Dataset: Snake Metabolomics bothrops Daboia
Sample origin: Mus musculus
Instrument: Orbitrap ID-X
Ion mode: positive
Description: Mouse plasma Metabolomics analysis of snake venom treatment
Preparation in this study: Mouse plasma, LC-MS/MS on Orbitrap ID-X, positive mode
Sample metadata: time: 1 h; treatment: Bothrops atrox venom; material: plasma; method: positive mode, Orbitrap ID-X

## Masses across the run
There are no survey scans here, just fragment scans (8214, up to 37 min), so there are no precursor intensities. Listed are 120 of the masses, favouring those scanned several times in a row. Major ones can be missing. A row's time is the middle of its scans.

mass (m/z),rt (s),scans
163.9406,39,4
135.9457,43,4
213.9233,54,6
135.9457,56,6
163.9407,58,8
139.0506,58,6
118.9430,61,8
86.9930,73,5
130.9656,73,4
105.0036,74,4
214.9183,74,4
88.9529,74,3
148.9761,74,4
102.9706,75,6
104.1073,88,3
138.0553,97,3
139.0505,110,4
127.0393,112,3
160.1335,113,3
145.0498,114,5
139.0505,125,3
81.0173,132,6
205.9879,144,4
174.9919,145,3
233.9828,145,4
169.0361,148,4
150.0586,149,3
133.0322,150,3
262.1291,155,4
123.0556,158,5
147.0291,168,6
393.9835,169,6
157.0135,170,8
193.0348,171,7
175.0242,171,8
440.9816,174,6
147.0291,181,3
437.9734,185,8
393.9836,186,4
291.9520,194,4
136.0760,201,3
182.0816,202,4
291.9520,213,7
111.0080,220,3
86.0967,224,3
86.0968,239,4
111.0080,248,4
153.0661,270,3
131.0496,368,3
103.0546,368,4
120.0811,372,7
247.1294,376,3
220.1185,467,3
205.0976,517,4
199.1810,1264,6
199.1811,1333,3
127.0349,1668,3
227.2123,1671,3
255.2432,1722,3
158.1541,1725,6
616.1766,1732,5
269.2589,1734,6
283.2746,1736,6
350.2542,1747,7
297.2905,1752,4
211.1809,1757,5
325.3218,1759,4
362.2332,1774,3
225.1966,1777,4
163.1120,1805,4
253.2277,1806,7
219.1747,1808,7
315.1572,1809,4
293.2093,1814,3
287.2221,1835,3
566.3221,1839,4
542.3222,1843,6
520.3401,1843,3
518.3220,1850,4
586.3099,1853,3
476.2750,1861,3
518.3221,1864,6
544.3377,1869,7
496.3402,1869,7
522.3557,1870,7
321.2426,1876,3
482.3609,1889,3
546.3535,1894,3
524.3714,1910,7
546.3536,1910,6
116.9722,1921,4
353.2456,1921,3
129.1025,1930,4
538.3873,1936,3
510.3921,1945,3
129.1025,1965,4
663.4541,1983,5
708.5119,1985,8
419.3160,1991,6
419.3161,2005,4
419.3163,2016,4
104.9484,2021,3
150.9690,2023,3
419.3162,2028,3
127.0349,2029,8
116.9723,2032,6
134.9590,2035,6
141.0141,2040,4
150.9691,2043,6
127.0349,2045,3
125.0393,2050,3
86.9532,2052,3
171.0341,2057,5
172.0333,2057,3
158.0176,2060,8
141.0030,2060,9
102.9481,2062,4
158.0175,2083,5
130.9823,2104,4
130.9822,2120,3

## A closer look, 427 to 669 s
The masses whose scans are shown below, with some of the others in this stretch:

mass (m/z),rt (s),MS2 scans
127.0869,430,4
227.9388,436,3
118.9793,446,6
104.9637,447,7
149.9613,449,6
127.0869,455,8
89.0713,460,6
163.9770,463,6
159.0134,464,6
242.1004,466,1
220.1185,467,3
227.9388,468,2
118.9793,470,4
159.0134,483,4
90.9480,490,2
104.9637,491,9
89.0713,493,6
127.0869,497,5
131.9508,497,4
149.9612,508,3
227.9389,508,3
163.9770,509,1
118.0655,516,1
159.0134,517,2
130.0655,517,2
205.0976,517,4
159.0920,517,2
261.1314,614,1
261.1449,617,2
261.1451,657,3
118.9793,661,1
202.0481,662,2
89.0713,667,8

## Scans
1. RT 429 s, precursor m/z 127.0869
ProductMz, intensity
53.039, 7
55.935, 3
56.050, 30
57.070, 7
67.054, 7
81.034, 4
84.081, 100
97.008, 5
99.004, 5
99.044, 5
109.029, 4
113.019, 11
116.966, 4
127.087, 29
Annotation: C6H11N2O+; most likely C6H10N2O as [M+H]+. No structure assigned. Estimated probability 0.76.
Chance of each structure for C6H10N2O [M+H]+: 0.14 C=CC1NC(=O)NC1C (in silico); 0.11 4-ethyl-5,6-dihydro-1H-pyrimidin-2-one, CCC1=NC(=O)NCC1; 0.06 5-ethyl-3,4-dihydro-1H-pyrimidin-2-one, CCC1=CNC(=O)NC1; 0.04 5,6-dimethyl-3,4-dihydro-1H-pyrimidin-2-one, CC1=C(C)NC(=O)NC1; 0.03 3,3a,4,5,6,6a-hexahydro-1H-cyclopenta[d]imidazol-2-one, O=C1NC2CCCC2N1; 0.62 other
Fragment ions: m/z 53.039 C4H5+ (loss of C2H6N2O); m/z 56.050 C3H6N+ (loss of C3H5NO); m/z 57.070 C4H9+ (loss of C2H2N2O); m/z 67.054 C5H7+ (loss of CH4N2O); m/z 84.081 C5H10N+ (loss of HNCO); m/z 127.087 C6H11N2O+ precursor

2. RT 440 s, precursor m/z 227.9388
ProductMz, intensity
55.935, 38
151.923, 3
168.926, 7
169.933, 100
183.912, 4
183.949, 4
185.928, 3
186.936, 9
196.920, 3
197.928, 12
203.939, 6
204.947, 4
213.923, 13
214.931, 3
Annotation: Likely inorganic or metal-containing ion. Estimated probability 0.80.

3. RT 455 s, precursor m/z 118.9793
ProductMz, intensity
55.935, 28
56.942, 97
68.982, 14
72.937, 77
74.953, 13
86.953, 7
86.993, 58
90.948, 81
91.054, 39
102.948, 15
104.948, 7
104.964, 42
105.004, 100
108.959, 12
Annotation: Probably not a sample metabolite as such: iron adduct ion, FeC2H7O2+. Estimated probability 0.97.

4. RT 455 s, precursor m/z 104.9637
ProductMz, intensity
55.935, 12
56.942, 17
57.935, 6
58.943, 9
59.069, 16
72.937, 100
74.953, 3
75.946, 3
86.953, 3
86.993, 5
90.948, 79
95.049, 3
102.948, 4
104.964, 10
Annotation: Likely inorganic or metal-containing ion. Estimated probability 0.80.

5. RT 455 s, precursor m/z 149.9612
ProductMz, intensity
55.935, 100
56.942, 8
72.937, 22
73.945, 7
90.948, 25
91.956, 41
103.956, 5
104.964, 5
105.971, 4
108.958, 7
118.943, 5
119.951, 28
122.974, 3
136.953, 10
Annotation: Likely inorganic or metal-containing ion. Estimated probability 0.80.

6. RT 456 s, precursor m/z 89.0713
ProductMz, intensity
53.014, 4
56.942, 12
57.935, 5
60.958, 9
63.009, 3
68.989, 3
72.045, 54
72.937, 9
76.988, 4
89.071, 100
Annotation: C3H9N2O+; most likely C3H8N2O as [M+H]+. No structure assigned. Estimated probability 0.81.
Chance of each structure for C3H8N2O [M+H]+: 0.15 1,1-Dimethylurea, CN(C)C(N)=O; 0.08 ethylurea, CCNC(N)=O; 0.06 alaninamide, CC(N)C(N)=O; 0.05 beta-alaninamide, NCCC(N)=O; 0.66 other
Fragment ions: m/z 72.045 C3H6NO+ (loss of NH3); m/z 89.071 C3H9N2O+ precursor

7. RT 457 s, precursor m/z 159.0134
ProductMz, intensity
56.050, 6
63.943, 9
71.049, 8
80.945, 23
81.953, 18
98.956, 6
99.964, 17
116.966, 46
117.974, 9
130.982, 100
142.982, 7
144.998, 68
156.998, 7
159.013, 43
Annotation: Likely inorganic or metal-containing ion. Estimated probability 0.80.

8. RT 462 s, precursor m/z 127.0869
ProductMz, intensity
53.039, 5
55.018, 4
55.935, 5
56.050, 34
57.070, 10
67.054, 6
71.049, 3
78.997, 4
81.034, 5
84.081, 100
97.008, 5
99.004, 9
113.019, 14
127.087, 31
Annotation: C6H11N2O+; most likely C6H10N2O as [M+H]+. No structure assigned. Estimated probability 0.76.
Chance of each structure for C6H10N2O [M+H]+: 0.14 C=CC1NC(=O)NC1C (in silico); 0.11 4-ethyl-5,6-dihydro-1H-pyrimidin-2-one, CCC1=NC(=O)NCC1; 0.06 5-ethyl-3,4-dihydro-1H-pyrimidin-2-one, CCC1=CNC(=O)NC1; 0.04 5,6-dimethyl-3,4-dihydro-1H-pyrimidin-2-one, CC1=C(C)NC(=O)NC1; 0.03 3,3a,4,5,6,6a-hexahydro-1H-cyclopenta[d]imidazol-2-one, O=C1NC2CCCC2N1; 0.62 other
Fragment ions: m/z 53.039 C4H5+ (loss of C2H6N2O); m/z 56.050 C3H6N+ (loss of C3H5NO); m/z 57.070 C4H9+ (loss of C2H2N2O); m/z 67.054 C5H7+ (loss of CH4N2O); m/z 81.034 C5H5O+ (loss of CH6N2); m/z 84.081 C5H10N+ (loss of HNCO); m/z 127.087 C6H11N2O+ precursor

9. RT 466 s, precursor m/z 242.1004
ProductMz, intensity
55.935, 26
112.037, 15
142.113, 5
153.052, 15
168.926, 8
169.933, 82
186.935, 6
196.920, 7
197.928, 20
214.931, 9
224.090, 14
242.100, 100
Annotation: The ion is C9H17NNaO5+. This ion alone may not settle the call.

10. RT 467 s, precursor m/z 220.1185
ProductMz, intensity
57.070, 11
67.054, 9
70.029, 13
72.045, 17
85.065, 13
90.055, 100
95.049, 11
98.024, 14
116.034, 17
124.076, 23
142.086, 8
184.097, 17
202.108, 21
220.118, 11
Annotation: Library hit: pantothenic acid; C9H17NO5; [M+H]+; CC(C)(CO)C(O)C(=O)NCCC(=O)O.
Fragment ions: m/z 57.070 C4H9+ (loss of C5H9NO5); m/z 67.054 C5H7+ (loss of C4H11NO5); m/z 70.029 C3H4NO+ (loss of C6H14O4); m/z 72.045 C3H6NO+ (loss of C6H12O4); m/z 85.065 C5H9O+ (loss of C4H9NO4); m/z 90.055 C3H8NO2+ (loss of C6H10O3); m/z 95.049 C6H7O+; m/z 98.024 C4H4NO2+; m/z 116.034 C4H6NO3+ from *C(=O)NCCC(=O)O; m/z 124.076 C7H10NO+; m/z 142.086 C7H12NO2+ (loss of C2H6O3); m/z 184.097 C9H14NO3+ (loss of 2 H2O); m/z 202.108 C9H16NO4+ (loss of H2O); m/z 220.118 C9H18NO5+ precursor

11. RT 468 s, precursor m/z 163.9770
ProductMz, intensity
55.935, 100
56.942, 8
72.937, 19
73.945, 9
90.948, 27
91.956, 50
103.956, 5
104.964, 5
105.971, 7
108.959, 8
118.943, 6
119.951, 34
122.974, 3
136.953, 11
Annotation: Likely inorganic or metal-containing ion. Estimated probability 0.80.

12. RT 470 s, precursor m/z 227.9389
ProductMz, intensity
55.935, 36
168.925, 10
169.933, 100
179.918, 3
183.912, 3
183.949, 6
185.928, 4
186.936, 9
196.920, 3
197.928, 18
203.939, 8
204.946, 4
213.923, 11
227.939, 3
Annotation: Likely inorganic or metal-containing ion. Estimated probability 0.80.

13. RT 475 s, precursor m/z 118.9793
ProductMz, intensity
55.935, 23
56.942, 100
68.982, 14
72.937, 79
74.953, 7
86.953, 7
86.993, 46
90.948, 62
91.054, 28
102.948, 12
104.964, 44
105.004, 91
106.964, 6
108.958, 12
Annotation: Probably not a sample metabolite as such: iron adduct ion, FeC2H7O2+. Estimated probability 0.97.

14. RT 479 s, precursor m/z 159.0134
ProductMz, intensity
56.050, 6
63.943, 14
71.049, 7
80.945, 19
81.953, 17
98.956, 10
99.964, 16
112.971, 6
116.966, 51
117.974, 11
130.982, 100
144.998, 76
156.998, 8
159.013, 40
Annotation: Likely inorganic or metal-containing ion. Estimated probability 0.80.

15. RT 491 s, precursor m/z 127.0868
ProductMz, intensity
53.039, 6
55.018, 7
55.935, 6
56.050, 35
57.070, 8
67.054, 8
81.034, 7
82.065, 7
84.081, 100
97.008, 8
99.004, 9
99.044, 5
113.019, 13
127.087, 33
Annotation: C6H11N2O+; most likely C6H10N2O as [M+H]+. No structure assigned. Estimated probability 0.76.
Chance of each structure for C6H10N2O [M+H]+: 0.14 C=CC1NC(=O)NC1C (in silico); 0.11 4-ethyl-5,6-dihydro-1H-pyrimidin-2-one, CCC1=NC(=O)NCC1; 0.06 5-ethyl-3,4-dihydro-1H-pyrimidin-2-one, CCC1=CNC(=O)NC1; 0.04 5,6-dimethyl-3,4-dihydro-1H-pyrimidin-2-one, CC1=C(C)NC(=O)NC1; 0.03 3,3a,4,5,6,6a-hexahydro-1H-cyclopenta[d]imidazol-2-one, O=C1NC2CCCC2N1; 0.62 other
Fragment ions: m/z 53.039 C4H5+ (loss of C2H6N2O); m/z 55.018 C3H3O+ (loss of C3H8N2); m/z 56.050 C3H6N+ (loss of C3H5NO); m/z 57.070 C4H9+ (loss of C2H2N2O); m/z 67.054 C5H7+ (loss of CH4N2O); m/z 81.034 C5H5O+ (loss of CH6N2); m/z 82.065 C5H8N+ (loss of CH3NO); m/z 84.081 C5H10N+ (loss of HNCO); m/z 127.087 C6H11N2O+ precursor

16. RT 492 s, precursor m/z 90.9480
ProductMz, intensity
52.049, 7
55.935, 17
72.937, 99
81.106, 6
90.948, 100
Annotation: Probably not a sample metabolite as such: iron adduct ion, FeH3O2+. This scan alone may not settle the call. Estimated probability 0.92.

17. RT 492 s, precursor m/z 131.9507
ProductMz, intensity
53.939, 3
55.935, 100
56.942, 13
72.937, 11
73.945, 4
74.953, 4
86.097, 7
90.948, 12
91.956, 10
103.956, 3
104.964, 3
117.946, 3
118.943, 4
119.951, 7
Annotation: Likely inorganic or metal-containing ion. Estimated probability 0.80.

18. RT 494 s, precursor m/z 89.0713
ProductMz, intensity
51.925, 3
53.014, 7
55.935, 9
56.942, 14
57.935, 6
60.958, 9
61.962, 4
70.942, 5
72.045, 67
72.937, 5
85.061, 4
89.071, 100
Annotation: C3H9N2O+; most likely C3H8N2O as [M+H]+. No structure assigned. Estimated probability 0.82.
Chance of each structure for C3H8N2O [M+H]+: 0.15 1,1-Dimethylurea, CN(C)C(N)=O; 0.08 ethylurea, CCNC(N)=O; 0.06 alaninamide, CC(N)C(N)=O; 0.05 beta-alaninamide, NCCC(N)=O; 0.66 other
Fragment ions: m/z 72.045 C3H6NO+ (loss of NH3); m/z 89.071 C3H9N2O+ precursor

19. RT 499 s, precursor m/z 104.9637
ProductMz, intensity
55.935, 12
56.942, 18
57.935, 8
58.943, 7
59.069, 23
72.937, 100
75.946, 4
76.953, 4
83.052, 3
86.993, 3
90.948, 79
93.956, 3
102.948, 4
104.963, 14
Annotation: Likely inorganic or metal-containing ion. Estimated probability 0.80.

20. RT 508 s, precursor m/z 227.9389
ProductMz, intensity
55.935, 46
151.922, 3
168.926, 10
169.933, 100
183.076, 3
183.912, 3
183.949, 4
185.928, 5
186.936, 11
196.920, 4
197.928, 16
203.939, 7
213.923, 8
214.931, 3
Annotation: Likely inorganic or metal-containing ion. Estimated probability 0.80.

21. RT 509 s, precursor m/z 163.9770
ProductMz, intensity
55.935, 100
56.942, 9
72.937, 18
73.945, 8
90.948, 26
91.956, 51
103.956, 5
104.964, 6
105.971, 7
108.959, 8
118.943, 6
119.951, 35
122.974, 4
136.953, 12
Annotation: Likely inorganic or metal-containing ion. Estimated probability 0.80.

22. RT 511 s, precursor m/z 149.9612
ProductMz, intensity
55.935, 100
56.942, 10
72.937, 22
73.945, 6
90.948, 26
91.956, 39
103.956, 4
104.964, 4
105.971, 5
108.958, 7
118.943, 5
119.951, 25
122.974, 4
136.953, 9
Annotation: Likely inorganic or metal-containing ion. Estimated probability 0.80.

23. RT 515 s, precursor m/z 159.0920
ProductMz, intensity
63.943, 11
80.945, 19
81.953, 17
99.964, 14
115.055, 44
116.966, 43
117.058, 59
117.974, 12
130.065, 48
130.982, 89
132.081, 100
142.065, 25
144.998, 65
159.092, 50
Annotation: Tentative composition C10H11N2+. Estimated probability 0.69.
Chance of each structure for C10H10N2 [M+H]+: 0.30 1,2,3,4-tetrahydropyrrolo[2,3-b]indole, c1ccc2c3c([nH]c2c1)NCC3; 0.15 2-(1H-indol-3-yl)ethanimine, N=CCc1c[nH]c2ccccc12; 0.14 3-(aziridin-2-yl)-1H-indole, c1ccc2c(C3CN3)c[nH]c2c1; 0.41 other
Fragment ions: m/z 115.055 C9H7+ (loss of CH4N2); m/z 117.058 C8H7N+•; m/z 130.065 C9H8N+ (loss of CH3N); m/z 132.081 C9H10N+ (loss of HCN); m/z 142.065 C10H8N+ (loss of NH3); m/z 159.092 C10H11N2+ precursor

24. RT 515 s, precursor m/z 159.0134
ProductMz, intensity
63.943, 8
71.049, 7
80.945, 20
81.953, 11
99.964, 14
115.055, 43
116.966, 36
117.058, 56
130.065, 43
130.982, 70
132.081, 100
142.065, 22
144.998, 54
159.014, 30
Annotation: Likely inorganic or metal-containing ion. This scan alone may not settle the call. Estimated probability 0.78.

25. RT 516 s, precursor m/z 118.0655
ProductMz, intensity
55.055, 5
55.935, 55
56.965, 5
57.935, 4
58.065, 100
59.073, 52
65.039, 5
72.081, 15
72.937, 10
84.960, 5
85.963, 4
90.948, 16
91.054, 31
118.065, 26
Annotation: The ion is C8H8N+.

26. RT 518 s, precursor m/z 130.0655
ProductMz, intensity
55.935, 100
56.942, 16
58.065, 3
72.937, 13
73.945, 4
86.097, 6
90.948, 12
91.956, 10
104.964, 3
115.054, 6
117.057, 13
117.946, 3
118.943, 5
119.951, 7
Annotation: The ion is C9H8N+. This scan alone may not settle the call. Some main peaks are unassigned, so the spectrum may be mixed.

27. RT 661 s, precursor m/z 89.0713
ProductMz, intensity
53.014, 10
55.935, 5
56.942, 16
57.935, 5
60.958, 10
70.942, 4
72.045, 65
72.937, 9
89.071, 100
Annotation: C3H9N2O+; most likely C3H8N2O as [M+H]+. No structure assigned. Estimated probability 0.82.
Chance of each structure for C3H8N2O [M+H]+: 0.15 1,1-Dimethylurea, CN(C)C(N)=O; 0.08 ethylurea, CCNC(N)=O; 0.06 alaninamide, CC(N)C(N)=O; 0.05 beta-alaninamide, NCCC(N)=O; 0.66 other
Fragment ions: m/z 72.045 C3H6NO+ (loss of NH3); m/z 89.071 C3H9N2O+ precursor

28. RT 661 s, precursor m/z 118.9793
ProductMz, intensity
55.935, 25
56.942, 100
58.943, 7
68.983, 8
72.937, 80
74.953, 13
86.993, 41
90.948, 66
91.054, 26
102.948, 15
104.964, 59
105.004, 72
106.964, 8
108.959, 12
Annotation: Probably not a sample metabolite as such: iron adduct ion, FeC2H7O2+. Estimated probability 0.97.

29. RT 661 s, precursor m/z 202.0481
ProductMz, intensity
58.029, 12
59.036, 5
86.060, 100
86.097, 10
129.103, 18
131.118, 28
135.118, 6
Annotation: Tentative composition C9H9NNaO3+. This ion alone may not settle the call.

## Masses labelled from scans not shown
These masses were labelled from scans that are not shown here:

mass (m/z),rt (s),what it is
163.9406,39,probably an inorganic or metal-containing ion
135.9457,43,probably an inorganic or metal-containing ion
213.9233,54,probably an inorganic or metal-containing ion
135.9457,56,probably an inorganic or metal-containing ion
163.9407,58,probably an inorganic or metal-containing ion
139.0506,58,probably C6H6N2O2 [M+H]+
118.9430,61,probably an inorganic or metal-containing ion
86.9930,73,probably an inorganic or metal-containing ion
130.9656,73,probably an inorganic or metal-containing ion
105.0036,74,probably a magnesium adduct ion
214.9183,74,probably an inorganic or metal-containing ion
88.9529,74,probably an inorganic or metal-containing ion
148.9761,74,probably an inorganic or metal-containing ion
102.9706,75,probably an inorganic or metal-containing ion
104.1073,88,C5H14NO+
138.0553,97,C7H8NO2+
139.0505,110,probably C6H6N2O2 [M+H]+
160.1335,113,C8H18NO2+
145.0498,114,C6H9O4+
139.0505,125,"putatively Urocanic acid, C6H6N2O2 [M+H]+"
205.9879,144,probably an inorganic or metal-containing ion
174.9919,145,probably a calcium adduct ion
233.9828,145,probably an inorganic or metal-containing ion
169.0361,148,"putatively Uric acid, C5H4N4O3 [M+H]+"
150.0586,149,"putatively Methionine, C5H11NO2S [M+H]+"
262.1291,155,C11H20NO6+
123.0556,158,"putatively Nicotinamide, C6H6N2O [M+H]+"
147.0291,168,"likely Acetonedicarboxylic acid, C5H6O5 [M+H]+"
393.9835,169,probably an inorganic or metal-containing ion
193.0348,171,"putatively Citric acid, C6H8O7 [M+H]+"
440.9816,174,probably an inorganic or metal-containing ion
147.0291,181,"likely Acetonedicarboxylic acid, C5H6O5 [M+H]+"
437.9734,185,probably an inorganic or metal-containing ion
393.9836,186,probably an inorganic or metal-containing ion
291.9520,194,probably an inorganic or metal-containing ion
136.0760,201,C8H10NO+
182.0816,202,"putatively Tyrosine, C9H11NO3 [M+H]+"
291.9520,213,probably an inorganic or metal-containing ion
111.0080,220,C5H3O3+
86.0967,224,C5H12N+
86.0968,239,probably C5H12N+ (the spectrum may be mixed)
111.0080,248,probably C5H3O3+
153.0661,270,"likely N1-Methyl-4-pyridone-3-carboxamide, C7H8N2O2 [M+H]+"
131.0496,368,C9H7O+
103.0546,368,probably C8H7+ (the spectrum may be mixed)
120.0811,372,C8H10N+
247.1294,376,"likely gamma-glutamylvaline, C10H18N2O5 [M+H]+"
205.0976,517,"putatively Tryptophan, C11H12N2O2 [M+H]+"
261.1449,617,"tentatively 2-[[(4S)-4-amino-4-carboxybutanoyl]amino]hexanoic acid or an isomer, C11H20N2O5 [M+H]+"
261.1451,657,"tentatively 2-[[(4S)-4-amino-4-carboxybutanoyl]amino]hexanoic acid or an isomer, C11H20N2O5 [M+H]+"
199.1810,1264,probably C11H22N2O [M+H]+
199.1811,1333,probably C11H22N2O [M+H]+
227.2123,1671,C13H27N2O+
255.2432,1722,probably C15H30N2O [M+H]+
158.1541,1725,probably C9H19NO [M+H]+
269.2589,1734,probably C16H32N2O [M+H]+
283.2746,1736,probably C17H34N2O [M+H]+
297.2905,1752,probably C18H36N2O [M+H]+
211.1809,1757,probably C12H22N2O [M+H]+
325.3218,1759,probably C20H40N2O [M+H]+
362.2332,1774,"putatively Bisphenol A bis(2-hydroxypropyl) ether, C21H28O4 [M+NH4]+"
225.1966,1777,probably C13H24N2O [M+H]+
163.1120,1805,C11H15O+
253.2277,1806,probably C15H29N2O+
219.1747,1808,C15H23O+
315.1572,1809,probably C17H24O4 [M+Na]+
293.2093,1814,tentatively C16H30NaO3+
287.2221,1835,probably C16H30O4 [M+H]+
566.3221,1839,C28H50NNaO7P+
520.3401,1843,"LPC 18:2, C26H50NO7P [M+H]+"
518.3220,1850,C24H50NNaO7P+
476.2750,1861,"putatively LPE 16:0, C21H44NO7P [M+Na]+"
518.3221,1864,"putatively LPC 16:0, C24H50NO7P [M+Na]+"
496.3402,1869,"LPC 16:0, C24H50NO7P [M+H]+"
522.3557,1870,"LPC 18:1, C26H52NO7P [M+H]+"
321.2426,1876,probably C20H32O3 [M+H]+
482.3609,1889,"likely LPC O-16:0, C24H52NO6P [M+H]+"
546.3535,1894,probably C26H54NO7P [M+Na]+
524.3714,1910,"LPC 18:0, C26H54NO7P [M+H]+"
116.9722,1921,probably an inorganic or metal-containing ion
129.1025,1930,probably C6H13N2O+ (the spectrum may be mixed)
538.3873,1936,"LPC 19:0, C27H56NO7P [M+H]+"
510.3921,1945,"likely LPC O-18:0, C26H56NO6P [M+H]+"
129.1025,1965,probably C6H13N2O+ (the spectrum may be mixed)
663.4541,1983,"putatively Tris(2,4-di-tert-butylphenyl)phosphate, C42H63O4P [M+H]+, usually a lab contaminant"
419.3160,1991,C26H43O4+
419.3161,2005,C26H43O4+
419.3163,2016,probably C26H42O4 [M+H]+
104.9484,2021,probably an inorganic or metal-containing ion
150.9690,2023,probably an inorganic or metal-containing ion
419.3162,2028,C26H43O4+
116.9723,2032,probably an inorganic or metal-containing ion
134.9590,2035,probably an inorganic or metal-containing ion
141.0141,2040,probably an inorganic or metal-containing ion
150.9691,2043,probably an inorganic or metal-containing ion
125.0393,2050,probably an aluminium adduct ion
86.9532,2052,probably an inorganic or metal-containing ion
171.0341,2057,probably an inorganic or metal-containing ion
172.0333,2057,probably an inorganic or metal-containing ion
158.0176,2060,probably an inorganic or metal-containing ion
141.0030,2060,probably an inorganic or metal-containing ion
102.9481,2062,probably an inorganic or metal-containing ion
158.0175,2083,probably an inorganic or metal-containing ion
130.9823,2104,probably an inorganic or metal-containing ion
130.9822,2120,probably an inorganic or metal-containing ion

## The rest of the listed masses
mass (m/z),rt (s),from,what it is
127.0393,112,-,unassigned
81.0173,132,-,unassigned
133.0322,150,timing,probably [M+H-NH3]+ of the molecule that gives 150.0586 (putatively Methionine)
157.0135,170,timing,probably [M+H-2H2O]+ of the molecule that gives 193.0348 (putatively Citric acid)
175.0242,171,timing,probably [M+H-H2O]+ of the molecule that gives 193.0348 (putatively Citric acid)
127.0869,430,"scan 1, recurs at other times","probably C6H10N2O [M+H]+ (perhaps background, or a peak's tail)"
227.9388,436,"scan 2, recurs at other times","probably an inorganic or metal-containing ion (perhaps background, or a peak's tail)"
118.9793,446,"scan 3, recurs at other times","probably an iron adduct ion (perhaps background, or a peak's tail)"
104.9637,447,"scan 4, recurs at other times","probably an inorganic or metal-containing ion (perhaps background, or a peak's tail)"
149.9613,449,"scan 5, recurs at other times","probably an inorganic or metal-containing ion (perhaps background, or a peak's tail)"
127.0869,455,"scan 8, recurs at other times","probably C6H10N2O [M+H]+ (perhaps background, or a peak's tail)"
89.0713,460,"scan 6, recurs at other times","probably C3H8N2O [M+H]+ (perhaps background, or a peak's tail)"
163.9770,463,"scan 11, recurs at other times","probably an inorganic or metal-containing ion (perhaps background, or a peak's tail)"
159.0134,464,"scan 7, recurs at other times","probably an inorganic or metal-containing ion (perhaps background, or a peak's tail)"
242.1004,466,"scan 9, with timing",probably [M+Na]+ of the molecule that gives 220.1185 (putatively pantothenic acid)
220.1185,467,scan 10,"putatively pantothenic acid, C9H17NO5 [M+H]+"
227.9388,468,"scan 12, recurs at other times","probably an inorganic or metal-containing ion (perhaps background, or a peak's tail)"
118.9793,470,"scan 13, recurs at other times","probably an iron adduct ion (perhaps background, or a peak's tail)"
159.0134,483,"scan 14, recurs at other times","probably an inorganic or metal-containing ion (perhaps background, or a peak's tail)"
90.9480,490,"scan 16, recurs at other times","probably an iron adduct ion (perhaps background, or a peak's tail)"
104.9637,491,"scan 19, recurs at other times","probably an inorganic or metal-containing ion (perhaps background, or a peak's tail)"
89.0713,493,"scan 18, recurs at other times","probably C3H8N2O [M+H]+ (perhaps background, or a peak's tail)"
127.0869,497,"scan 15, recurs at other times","probably C6H10N2O [M+H]+ (perhaps background, or a peak's tail)"
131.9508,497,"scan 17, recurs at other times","probably an inorganic or metal-containing ion (perhaps background, or a peak's tail)"
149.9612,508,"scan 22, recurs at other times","probably an inorganic or metal-containing ion (perhaps background, or a peak's tail)"
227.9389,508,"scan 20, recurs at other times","probably an inorganic or metal-containing ion (perhaps background, or a peak's tail)"
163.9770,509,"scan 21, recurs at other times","probably an inorganic or metal-containing ion (perhaps background, or a peak's tail)"
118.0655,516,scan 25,probably C8H8N+
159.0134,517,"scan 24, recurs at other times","probably an inorganic or metal-containing ion (perhaps background, or a peak's tail)"
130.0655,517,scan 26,probably C9H8N+ (the spectrum may be mixed)
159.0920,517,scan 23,tentatively C10H11N2+
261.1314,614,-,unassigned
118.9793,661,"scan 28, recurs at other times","probably an iron adduct ion (perhaps background, or a peak's tail)"
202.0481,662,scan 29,tentatively C9H9NNaO3+
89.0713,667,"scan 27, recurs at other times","probably C3H8N2O [M+H]+ (perhaps background, or a peak's tail)"
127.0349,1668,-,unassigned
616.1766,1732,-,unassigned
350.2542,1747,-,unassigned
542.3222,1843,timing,probably [M+Na]+ of the molecule that gives 520.3401 (LPC 18:2)
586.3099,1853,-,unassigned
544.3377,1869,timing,probably [M+Na]+ of the molecule that gives 522.3557 (LPC 18:1)
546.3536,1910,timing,probably [M+Na]+ of the molecule that gives 524.3714 (LPC 18:0)
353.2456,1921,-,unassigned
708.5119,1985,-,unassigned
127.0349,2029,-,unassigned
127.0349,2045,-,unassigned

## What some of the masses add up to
- At 149 s, 2 masses probably come from one molecule, putatively Methionine (C5H11NO2S): 150.0586 [M+H]+ and 133.0322 [M+H-NH3]+.
- At 171 s, 3 masses probably come from one molecule, putatively Citric acid (C6H8O7): 193.0348 [M+H]+, 175.0242 [M+H-H2O]+ and 157.0135 [M+H-2H2O]+.
- At 467 s, 2 masses probably come from one molecule, putatively pantothenic acid (C9H17NO5): 220.1185 [M+H]+ and 242.1004 [M+Na]+.
- At 1843 s, 2 masses probably come from one molecule, LPC 18:2 (C26H50NO7P): 520.3401 [M+H]+ and 542.3222 [M+Na]+.
- At 1870 s, 2 masses probably come from one molecule, LPC 18:1 (C26H52NO7P): 522.3557 [M+H]+ and 544.3377 [M+Na]+.
- At 1910 s, 2 masses probably come from one molecule, LPC 18:0 (C26H54NO7P): 524.3714 [M+H]+ and 546.3536 [M+Na]+.